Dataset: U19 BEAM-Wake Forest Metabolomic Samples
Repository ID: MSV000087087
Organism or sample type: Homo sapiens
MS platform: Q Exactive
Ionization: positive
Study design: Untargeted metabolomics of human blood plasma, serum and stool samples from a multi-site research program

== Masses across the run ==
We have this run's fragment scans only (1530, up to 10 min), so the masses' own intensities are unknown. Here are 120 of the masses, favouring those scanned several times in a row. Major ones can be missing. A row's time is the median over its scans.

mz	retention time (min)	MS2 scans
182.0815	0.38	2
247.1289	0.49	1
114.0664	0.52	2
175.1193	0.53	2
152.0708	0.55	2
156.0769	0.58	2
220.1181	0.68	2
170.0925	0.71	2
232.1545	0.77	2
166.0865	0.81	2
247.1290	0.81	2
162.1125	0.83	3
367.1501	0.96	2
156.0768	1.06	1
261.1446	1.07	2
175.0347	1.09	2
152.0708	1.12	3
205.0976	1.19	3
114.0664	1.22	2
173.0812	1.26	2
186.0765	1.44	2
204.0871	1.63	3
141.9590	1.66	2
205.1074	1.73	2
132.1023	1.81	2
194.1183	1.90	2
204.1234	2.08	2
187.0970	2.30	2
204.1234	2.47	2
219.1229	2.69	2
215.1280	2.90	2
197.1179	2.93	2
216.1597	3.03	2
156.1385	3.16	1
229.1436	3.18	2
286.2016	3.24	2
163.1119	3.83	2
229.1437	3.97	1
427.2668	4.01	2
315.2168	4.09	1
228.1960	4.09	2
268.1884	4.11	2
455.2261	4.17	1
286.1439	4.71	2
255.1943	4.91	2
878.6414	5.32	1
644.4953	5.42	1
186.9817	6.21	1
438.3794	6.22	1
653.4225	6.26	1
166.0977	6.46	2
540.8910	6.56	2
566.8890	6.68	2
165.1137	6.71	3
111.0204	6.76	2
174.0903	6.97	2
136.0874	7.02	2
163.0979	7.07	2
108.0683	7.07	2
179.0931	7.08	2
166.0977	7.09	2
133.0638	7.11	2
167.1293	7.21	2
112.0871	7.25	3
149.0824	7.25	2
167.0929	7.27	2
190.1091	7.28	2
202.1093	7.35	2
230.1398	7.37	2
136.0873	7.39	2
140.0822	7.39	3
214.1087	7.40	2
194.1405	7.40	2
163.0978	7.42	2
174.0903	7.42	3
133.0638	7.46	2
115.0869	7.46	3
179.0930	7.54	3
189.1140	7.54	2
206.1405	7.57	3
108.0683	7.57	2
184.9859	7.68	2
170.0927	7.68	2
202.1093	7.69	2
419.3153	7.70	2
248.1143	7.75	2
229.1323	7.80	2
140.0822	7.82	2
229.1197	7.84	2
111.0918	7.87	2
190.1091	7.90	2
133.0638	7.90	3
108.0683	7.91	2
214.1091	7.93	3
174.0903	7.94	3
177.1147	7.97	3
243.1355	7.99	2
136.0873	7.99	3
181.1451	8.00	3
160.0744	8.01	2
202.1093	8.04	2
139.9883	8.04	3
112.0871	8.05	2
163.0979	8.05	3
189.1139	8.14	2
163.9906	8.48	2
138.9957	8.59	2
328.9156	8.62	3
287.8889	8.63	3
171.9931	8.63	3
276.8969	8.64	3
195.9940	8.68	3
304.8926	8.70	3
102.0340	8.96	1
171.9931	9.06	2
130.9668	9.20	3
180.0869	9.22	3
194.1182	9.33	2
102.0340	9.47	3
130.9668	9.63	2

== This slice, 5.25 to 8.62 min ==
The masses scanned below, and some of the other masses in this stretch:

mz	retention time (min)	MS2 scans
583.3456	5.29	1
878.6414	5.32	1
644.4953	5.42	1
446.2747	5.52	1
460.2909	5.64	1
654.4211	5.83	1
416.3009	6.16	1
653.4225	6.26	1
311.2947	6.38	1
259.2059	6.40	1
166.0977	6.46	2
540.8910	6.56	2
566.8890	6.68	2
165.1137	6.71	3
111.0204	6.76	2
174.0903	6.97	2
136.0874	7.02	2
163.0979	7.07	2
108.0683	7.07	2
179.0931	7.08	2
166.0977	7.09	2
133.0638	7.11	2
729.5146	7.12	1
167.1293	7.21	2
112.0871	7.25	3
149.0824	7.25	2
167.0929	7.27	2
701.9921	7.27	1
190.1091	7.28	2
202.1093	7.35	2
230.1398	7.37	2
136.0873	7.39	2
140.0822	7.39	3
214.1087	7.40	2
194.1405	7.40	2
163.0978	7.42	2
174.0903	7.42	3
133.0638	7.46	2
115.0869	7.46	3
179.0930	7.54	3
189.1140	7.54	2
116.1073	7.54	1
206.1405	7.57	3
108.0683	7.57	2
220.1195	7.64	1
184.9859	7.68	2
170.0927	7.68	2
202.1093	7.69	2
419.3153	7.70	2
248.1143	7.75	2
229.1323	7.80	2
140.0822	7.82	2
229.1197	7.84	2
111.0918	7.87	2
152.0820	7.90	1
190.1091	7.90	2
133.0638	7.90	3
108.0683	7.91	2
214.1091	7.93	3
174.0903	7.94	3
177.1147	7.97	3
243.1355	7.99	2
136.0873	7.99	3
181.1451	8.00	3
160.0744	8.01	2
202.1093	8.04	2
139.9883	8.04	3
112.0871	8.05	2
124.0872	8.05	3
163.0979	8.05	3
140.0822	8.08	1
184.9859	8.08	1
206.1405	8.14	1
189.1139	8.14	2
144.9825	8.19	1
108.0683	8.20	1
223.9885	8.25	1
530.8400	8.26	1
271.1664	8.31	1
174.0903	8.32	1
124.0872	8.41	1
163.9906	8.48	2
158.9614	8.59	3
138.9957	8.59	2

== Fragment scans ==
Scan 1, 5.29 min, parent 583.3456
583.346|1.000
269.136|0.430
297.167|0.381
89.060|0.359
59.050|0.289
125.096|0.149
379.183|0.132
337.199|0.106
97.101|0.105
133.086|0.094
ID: Ion C29H52NaO10+, likely [M+Na]+ of C29H52O10; structure open.
Peak assignments:
- 59.050 C3H7O+
- 89.060 C4H9O2+
- 97.101 C7H13+
- 125.096 C8H13O+
- 133.086 C6H13O3+
- 269.136 C12H22NaO5+
- 297.167 C14H26NaO5+
- 337.199 C17H30NaO5+
- 583.346 C29H52NaO10+ precursor

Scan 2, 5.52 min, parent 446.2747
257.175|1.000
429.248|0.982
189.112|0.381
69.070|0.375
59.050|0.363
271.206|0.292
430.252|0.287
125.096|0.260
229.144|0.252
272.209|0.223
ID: Ion C22H40NO8+, likely [M+NH4]+ of C22H36O8; structure open.
Peak assignments:
- 59.050 C3H7O+
- 69.070 C5H9+
- 125.096 C8H13O+
- 189.112 C9H17O4+
- 229.144 C12H21O4+
- 257.175 C14H25O4+ loss of C8H15NO4
- 271.206 C19H27O+
- 429.248 C22H37O8+ loss of NH3

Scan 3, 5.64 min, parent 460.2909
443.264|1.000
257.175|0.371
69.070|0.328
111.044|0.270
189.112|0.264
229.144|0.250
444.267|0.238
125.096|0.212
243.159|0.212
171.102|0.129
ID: Ion C23H42NO8+, likely [M+NH4]+ of C23H38O8; structure open.
Peak assignments:
- 69.070 C5H9+
- 111.044 C6H7O2+
- 125.096 C8H13O+
- 171.102 C9H15O3+
- 189.112 C9H17O4+
- 229.144 C12H21O4+
- 243.159 C13H23O4+
- 257.175 C14H25O4+
- 443.264 C23H39O8+ loss of NH3

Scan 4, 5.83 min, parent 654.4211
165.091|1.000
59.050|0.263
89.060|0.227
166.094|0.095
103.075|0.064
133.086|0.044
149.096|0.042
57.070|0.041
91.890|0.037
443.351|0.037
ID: Ion C35H60NO10+, likely [M+NH4]+ of C35H56O10; structure open. Likely class: Prenol lipids.
Peak assignments:
- 57.070 C4H9+
- 59.050 C3H7O+
- 103.075 C5H11O2+
- 149.096 C10H13O+
- 165.091 C10H13O2+

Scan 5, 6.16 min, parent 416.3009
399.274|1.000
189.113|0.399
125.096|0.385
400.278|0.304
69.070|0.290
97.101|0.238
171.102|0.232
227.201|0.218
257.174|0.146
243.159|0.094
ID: Composition C22H42NO6+; not identified further.
Peak assignments:
- 69.070 C5H9+
- 97.101 C7H13+
- 125.096 C8H13O+
- 171.102 C9H15O3+
- 189.113 C9H17O4+
- 227.201 C14H27O2+ loss of C8H15NO4
- 243.159 C13H23O4+ loss of C9H19NO2
- 257.174 C14H25O4+ loss of C8H17NO2
- 399.274 C22H39O6+ loss of NH3

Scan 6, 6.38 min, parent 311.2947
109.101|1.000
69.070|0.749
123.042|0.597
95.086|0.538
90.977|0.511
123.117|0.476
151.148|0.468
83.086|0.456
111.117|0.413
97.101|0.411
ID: Composition C20H39O2+; not identified further.
Peak assignments:
- 69.070 C5H9+
- 83.086 C6H11+
- 95.086 C7H11+
- 97.101 C7H13+
- 109.101 C8H13+
- 111.117 C8H15+
- 123.117 C9H15+ loss of C11H24O2
- 151.148 C11H19+ loss of C9H20O2

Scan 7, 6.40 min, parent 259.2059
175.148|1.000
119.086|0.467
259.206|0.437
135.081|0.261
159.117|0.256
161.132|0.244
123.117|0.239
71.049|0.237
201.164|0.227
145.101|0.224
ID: Composition C18H27O+; not identified further. Likely class: Prenol lipids.
Peak assignments:
- 71.049 C4H7O+ loss of C14H20
- 119.086 C9H11+ loss of C9H16O
- 123.117 C9H15+ loss of C9H12O
- 135.081 C9H11O+ loss of C9H16
- 145.101 C11H13+ loss of C7H14O
- 159.117 C12H15+ loss of C6H12O
- 161.132 C12H17+ loss of C6H10O
- 175.148 C13H19+ loss of C5H8O
- 201.164 C15H21+ loss of C3H6O
- 259.206 C18H27O+ precursor

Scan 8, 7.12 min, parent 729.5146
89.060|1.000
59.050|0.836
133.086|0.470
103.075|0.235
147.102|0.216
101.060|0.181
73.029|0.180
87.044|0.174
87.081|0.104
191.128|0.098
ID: Tentative formulas, best first: C40H73O11+ 0.72. If right, neutral C40H72O11, [M+H]+. Under C40H73O11+: peaks explained: 191.128 C9H19O4+, 147.102 C7H15O3+, 103.075 C5H11O2+, 101.060 C5H9O2+, 87.081 C5H11O+, 87.044 C4H7O2+, 73.029 C3H5O2+, 59.050 C3H7O+.

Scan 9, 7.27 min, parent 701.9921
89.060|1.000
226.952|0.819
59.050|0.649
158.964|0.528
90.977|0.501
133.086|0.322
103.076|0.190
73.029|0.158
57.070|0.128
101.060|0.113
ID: Small ions: 133.086 C6H13O3+, 103.076 C5H11O2+, 101.060 C5H9O2+, 89.060 C4H9O2+, 73.029 C3H5O2+, 59.050 C3H7O+, 57.070 C4H9+.

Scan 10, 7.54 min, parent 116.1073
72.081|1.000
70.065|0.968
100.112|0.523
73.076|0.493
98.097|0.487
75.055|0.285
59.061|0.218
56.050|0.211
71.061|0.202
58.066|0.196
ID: Composition C6H14NO+; not identified further.
Peak assignments:
- 56.050 C3H6N+ loss of C3H8O
- 58.066 C3H8N+ loss of C3H6O
- 70.065 C4H8N+ loss of C2H6O
- 72.081 C4H10N+ loss of C2H4O
- 98.097 C6H12N+ loss of H2O

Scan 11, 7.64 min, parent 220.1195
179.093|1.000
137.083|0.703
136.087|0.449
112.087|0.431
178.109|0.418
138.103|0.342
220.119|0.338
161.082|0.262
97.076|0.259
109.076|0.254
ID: Best ion formula, uncertain: C10H14N5O+.
Peak assignments:
- 97.076 C5H9N2+ loss of C5H5N3O
- 109.076 C6H9N2+ loss of C4H5N3O
- 112.087 C5H10N3+ loss of C5H4N2O
- 136.087 C7H10N3+ loss of C3H4N2O
- 137.083 C6H9N4+ loss of C4H5NO
- 138.103 C7H12N3+ loss of C3H2N2O
- 161.082 C8H9N4+ loss of C2H5NO
- 178.109 C8H12N5+ loss of C2H2O
- 179.093 C8H11N4O+ loss of C2H3N
- 220.119 C10H14N5O+ precursor

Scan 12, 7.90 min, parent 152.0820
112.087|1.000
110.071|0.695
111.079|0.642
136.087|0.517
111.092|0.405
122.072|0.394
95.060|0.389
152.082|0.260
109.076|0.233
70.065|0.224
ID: Composition C7H10N3O+; not identified further.
Peak assignments:
- 70.065 C4H8N+ loss of C3H2N2O
- 95.060 C5H7N2+ loss of C2H3NO
- 109.076 C6H9N2+ loss of HNCO
- 110.071 C5H8N3+ loss of C2H2O
- 122.072 C6H8N3+ loss of CH2O
- 152.082 C7H10N3O+ precursor

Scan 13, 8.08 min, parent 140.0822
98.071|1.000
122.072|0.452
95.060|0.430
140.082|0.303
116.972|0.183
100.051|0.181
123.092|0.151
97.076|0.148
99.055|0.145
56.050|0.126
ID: Ion C6H10N3O+, likely [M+H]+ of C6H9N3O; structure open.
Peak assignments:
- 56.050 C3H6N+ loss of C3H4N2O
- 95.060 C5H7N2+ loss of CH3NO
- 97.076 C5H9N2+ loss of HNCO
- 98.071 C4H8N3+ loss of C2H2O
- 99.055 C4H7N2O+ loss of C2H3N
- 100.051 C3H6N3O+ loss of C3H4
- 122.072 C6H8N3+ loss of H2O
- 140.082 C6H10N3O+ precursor

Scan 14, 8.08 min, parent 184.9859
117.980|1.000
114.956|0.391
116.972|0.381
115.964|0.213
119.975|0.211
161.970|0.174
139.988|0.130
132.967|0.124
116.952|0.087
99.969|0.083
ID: Likely inorganic or metal-containing ion.

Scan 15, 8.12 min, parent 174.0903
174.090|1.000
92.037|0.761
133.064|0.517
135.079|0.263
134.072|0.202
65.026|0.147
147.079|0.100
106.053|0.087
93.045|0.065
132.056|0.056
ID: Precursor loses HCN to 147.079. Small ions: 134.072 C7H8N3+, 132.056 C7H6N3+.

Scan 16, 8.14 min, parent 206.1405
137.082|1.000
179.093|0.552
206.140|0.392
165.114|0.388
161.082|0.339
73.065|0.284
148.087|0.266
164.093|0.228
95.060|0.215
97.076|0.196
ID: Best ion formula, uncertain: C10H16N5+.
Peak assignments:
- 95.060 C5H7N2+ loss of C5H9N3
- 97.076 C5H9N2+ loss of C5H7N3
- 137.082 C6H9N4+ loss of C4H7N
- 148.087 C8H10N3+ loss of C2H6N2
- 161.082 C8H9N4+ loss of C2H7N
- 164.093 C7H10N5+ loss of C3H6
- 165.114 C8H13N4+ loss of C2H3N
- 206.140 C10H16N5+ precursor

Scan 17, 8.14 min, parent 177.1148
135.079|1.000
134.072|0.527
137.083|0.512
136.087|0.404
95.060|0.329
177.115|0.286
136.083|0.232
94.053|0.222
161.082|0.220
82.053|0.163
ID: Small ions: 161.082 C8H9N4+, 137.083 C6H9N4+, 136.087 C7H10N3+, 134.072 C7H8N3+, 95.060 C5H7N2+.

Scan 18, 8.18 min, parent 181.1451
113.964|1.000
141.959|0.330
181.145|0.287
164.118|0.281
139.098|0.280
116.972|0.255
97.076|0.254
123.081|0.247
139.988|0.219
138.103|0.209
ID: Composition C9H17N4+; not identified further. This ion alone may not settle the call.
Peak assignments:
- 97.076 C5H9N2+ loss of C4H8N2
- 138.103 C7H12N3+ loss of C2H5N
- 139.098 C6H11N4+ loss of C3H6
- 164.118 C9H14N3+ loss of NH3
- 181.145 C9H17N4+ precursor

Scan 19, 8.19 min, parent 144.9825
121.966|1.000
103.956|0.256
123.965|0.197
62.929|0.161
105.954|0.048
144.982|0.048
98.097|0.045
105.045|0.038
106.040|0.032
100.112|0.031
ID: Likely inorganic or metal-containing ion.

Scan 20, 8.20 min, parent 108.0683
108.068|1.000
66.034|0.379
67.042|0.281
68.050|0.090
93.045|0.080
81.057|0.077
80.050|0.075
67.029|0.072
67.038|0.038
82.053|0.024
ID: Precursor loses HCN to 81.057. Small ions: 93.045 C5H5N2+, 80.050 C5H6N+, 68.050 C4H6N+, 67.029 C3H3N2+, 66.034 C4H4N+.

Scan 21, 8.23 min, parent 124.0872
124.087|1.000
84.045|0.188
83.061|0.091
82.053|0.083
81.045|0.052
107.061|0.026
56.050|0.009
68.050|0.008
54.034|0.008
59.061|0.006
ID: Composition C6H10N3+; not identified further.
Peak assignments:
- 54.034 C3H4N+ loss of C3H6N2
- 56.050 C3H6N+ loss of C3H4N2
- 68.050 C4H6N+ loss of C2H4N2
- 81.045 C4H5N2+ loss of C2H5N
- 83.061 C4H7N2+ loss of C2H3N
- 107.061 C6H7N2+ loss of NH3
- 124.087 C6H10N3+ precursor

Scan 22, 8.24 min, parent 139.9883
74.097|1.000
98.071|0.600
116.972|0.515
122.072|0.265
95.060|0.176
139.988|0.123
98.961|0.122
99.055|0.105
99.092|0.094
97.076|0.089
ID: Likely inorganic or metal-containing ion. A better scan would help confirm this.

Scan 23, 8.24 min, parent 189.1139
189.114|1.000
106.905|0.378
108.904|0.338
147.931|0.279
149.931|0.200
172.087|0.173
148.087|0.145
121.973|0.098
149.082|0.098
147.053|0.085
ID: Composition C10H13N4+; not identified further. A better scan would help confirm this.

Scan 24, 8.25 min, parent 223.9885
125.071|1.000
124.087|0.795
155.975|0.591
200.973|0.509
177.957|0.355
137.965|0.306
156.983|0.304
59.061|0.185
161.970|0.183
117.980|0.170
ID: Likely inorganic or metal-containing ion.

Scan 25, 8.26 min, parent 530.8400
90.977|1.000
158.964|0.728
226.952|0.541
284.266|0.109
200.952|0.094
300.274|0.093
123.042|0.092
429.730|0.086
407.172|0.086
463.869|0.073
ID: Probably not a sample metabolite as such: salt cluster ion, C5H9O12Cl2Na7K+.

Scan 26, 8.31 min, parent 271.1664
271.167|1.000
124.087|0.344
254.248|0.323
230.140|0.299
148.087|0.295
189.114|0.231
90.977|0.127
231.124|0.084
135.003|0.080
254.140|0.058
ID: Composition C14H19N6+; not identified further. This ion alone may not settle the call.
Peak assignments:
- 124.087 C6H10N3+ loss of C8H9N3
- 148.087 C8H10N3+ loss of C6H9N3
- 189.114 C10H13N4+ loss of C4H6N2
- 230.140 C12H16N5+ loss of C2H3N
- 254.140 C14H16N5+ loss of NH3
- 271.167 C14H19N6+ precursor

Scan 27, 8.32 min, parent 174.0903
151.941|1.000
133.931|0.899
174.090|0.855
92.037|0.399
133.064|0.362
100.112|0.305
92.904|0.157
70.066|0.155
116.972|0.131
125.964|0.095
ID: Small ions: 100.112 C6H14N+, 70.066 C4H8N+.

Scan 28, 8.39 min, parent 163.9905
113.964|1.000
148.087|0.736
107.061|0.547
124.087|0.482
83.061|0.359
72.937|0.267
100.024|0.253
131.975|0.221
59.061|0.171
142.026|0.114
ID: Probably not a sample metabolite as such: iron adduct ion, FeC5H6N3+. A better scan would help confirm this.

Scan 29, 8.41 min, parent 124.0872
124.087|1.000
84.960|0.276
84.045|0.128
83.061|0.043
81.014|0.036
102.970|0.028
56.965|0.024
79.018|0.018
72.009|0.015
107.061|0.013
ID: Composition C6H10N3+; not identified further. A better scan would help confirm this.

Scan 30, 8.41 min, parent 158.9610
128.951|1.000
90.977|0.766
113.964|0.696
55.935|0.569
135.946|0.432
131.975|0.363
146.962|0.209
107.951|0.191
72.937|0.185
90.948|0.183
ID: Likely inorganic or metal-containing ion.

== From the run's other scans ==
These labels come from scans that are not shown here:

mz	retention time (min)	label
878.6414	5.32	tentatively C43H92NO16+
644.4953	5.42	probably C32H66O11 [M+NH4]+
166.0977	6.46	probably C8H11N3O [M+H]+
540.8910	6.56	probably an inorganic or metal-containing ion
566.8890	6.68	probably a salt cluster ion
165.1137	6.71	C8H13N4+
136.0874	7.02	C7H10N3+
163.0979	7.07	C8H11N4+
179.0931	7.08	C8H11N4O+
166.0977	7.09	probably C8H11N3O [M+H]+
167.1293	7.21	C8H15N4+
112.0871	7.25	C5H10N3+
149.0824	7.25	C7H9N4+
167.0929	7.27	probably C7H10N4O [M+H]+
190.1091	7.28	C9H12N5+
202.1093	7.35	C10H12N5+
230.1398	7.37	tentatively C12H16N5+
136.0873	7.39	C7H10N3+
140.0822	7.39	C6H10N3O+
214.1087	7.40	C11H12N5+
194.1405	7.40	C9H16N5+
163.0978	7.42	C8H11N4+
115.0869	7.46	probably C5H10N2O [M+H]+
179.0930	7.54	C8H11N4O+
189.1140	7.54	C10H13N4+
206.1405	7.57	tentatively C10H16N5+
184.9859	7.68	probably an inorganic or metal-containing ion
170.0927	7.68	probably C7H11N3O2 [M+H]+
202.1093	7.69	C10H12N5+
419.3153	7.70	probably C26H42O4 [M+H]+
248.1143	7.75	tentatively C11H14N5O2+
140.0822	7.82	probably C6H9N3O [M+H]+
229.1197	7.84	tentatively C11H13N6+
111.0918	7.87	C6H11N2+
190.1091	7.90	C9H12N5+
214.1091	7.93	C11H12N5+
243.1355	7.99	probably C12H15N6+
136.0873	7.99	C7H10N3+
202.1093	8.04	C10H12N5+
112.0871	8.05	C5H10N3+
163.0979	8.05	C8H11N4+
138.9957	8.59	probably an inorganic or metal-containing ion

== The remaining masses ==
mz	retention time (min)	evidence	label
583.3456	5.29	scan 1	probably C29H52O10 [M+Na]+
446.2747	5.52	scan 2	probably C22H36O8 [M+NH4]+
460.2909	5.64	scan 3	probably C23H38O8 [M+NH4]+
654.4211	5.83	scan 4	probably C35H56O10 [M+NH4]+
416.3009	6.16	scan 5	C22H42NO6+
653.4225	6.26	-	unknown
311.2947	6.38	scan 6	C20H39O2+
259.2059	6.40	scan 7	C18H27O+
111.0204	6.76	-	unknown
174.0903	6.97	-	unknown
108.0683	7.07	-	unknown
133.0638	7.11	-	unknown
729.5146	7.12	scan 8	unknown
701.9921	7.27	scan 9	unknown
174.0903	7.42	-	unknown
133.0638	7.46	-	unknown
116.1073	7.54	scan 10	C6H14NO+
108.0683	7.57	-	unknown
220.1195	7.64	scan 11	tentatively C10H14N5O+
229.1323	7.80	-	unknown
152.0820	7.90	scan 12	C7H10N3O+
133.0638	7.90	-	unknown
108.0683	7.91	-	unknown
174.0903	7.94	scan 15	unknown
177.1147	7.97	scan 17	unknown
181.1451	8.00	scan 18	probably C9H17N4+
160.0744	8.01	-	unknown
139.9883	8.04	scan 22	probably an inorganic or metal-containing ion
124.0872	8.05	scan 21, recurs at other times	C6H10N3+ (perhaps background, or a peak's tail)
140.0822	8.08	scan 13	probably C6H9N3O [M+H]+
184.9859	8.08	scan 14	probably an inorganic or metal-containing ion
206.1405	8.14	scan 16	tentatively C10H16N5+
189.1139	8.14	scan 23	probably C10H13N4+
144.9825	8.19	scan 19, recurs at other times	probably an inorganic or metal-containing ion (perhaps background, or a peak's tail)
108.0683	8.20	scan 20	unknown
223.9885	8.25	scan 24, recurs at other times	probably an inorganic or metal-containing ion (perhaps background, or a peak's tail)
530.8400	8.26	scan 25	probably a salt cluster ion
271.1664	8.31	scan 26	probably C14H19N6+
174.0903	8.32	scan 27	unknown
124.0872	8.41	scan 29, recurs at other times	probably C6H10N3+ (perhaps background, or a peak's tail)
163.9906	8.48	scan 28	probably an iron adduct ion
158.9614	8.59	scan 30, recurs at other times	probably an inorganic or metal-containing ion (perhaps background, or a peak's tail)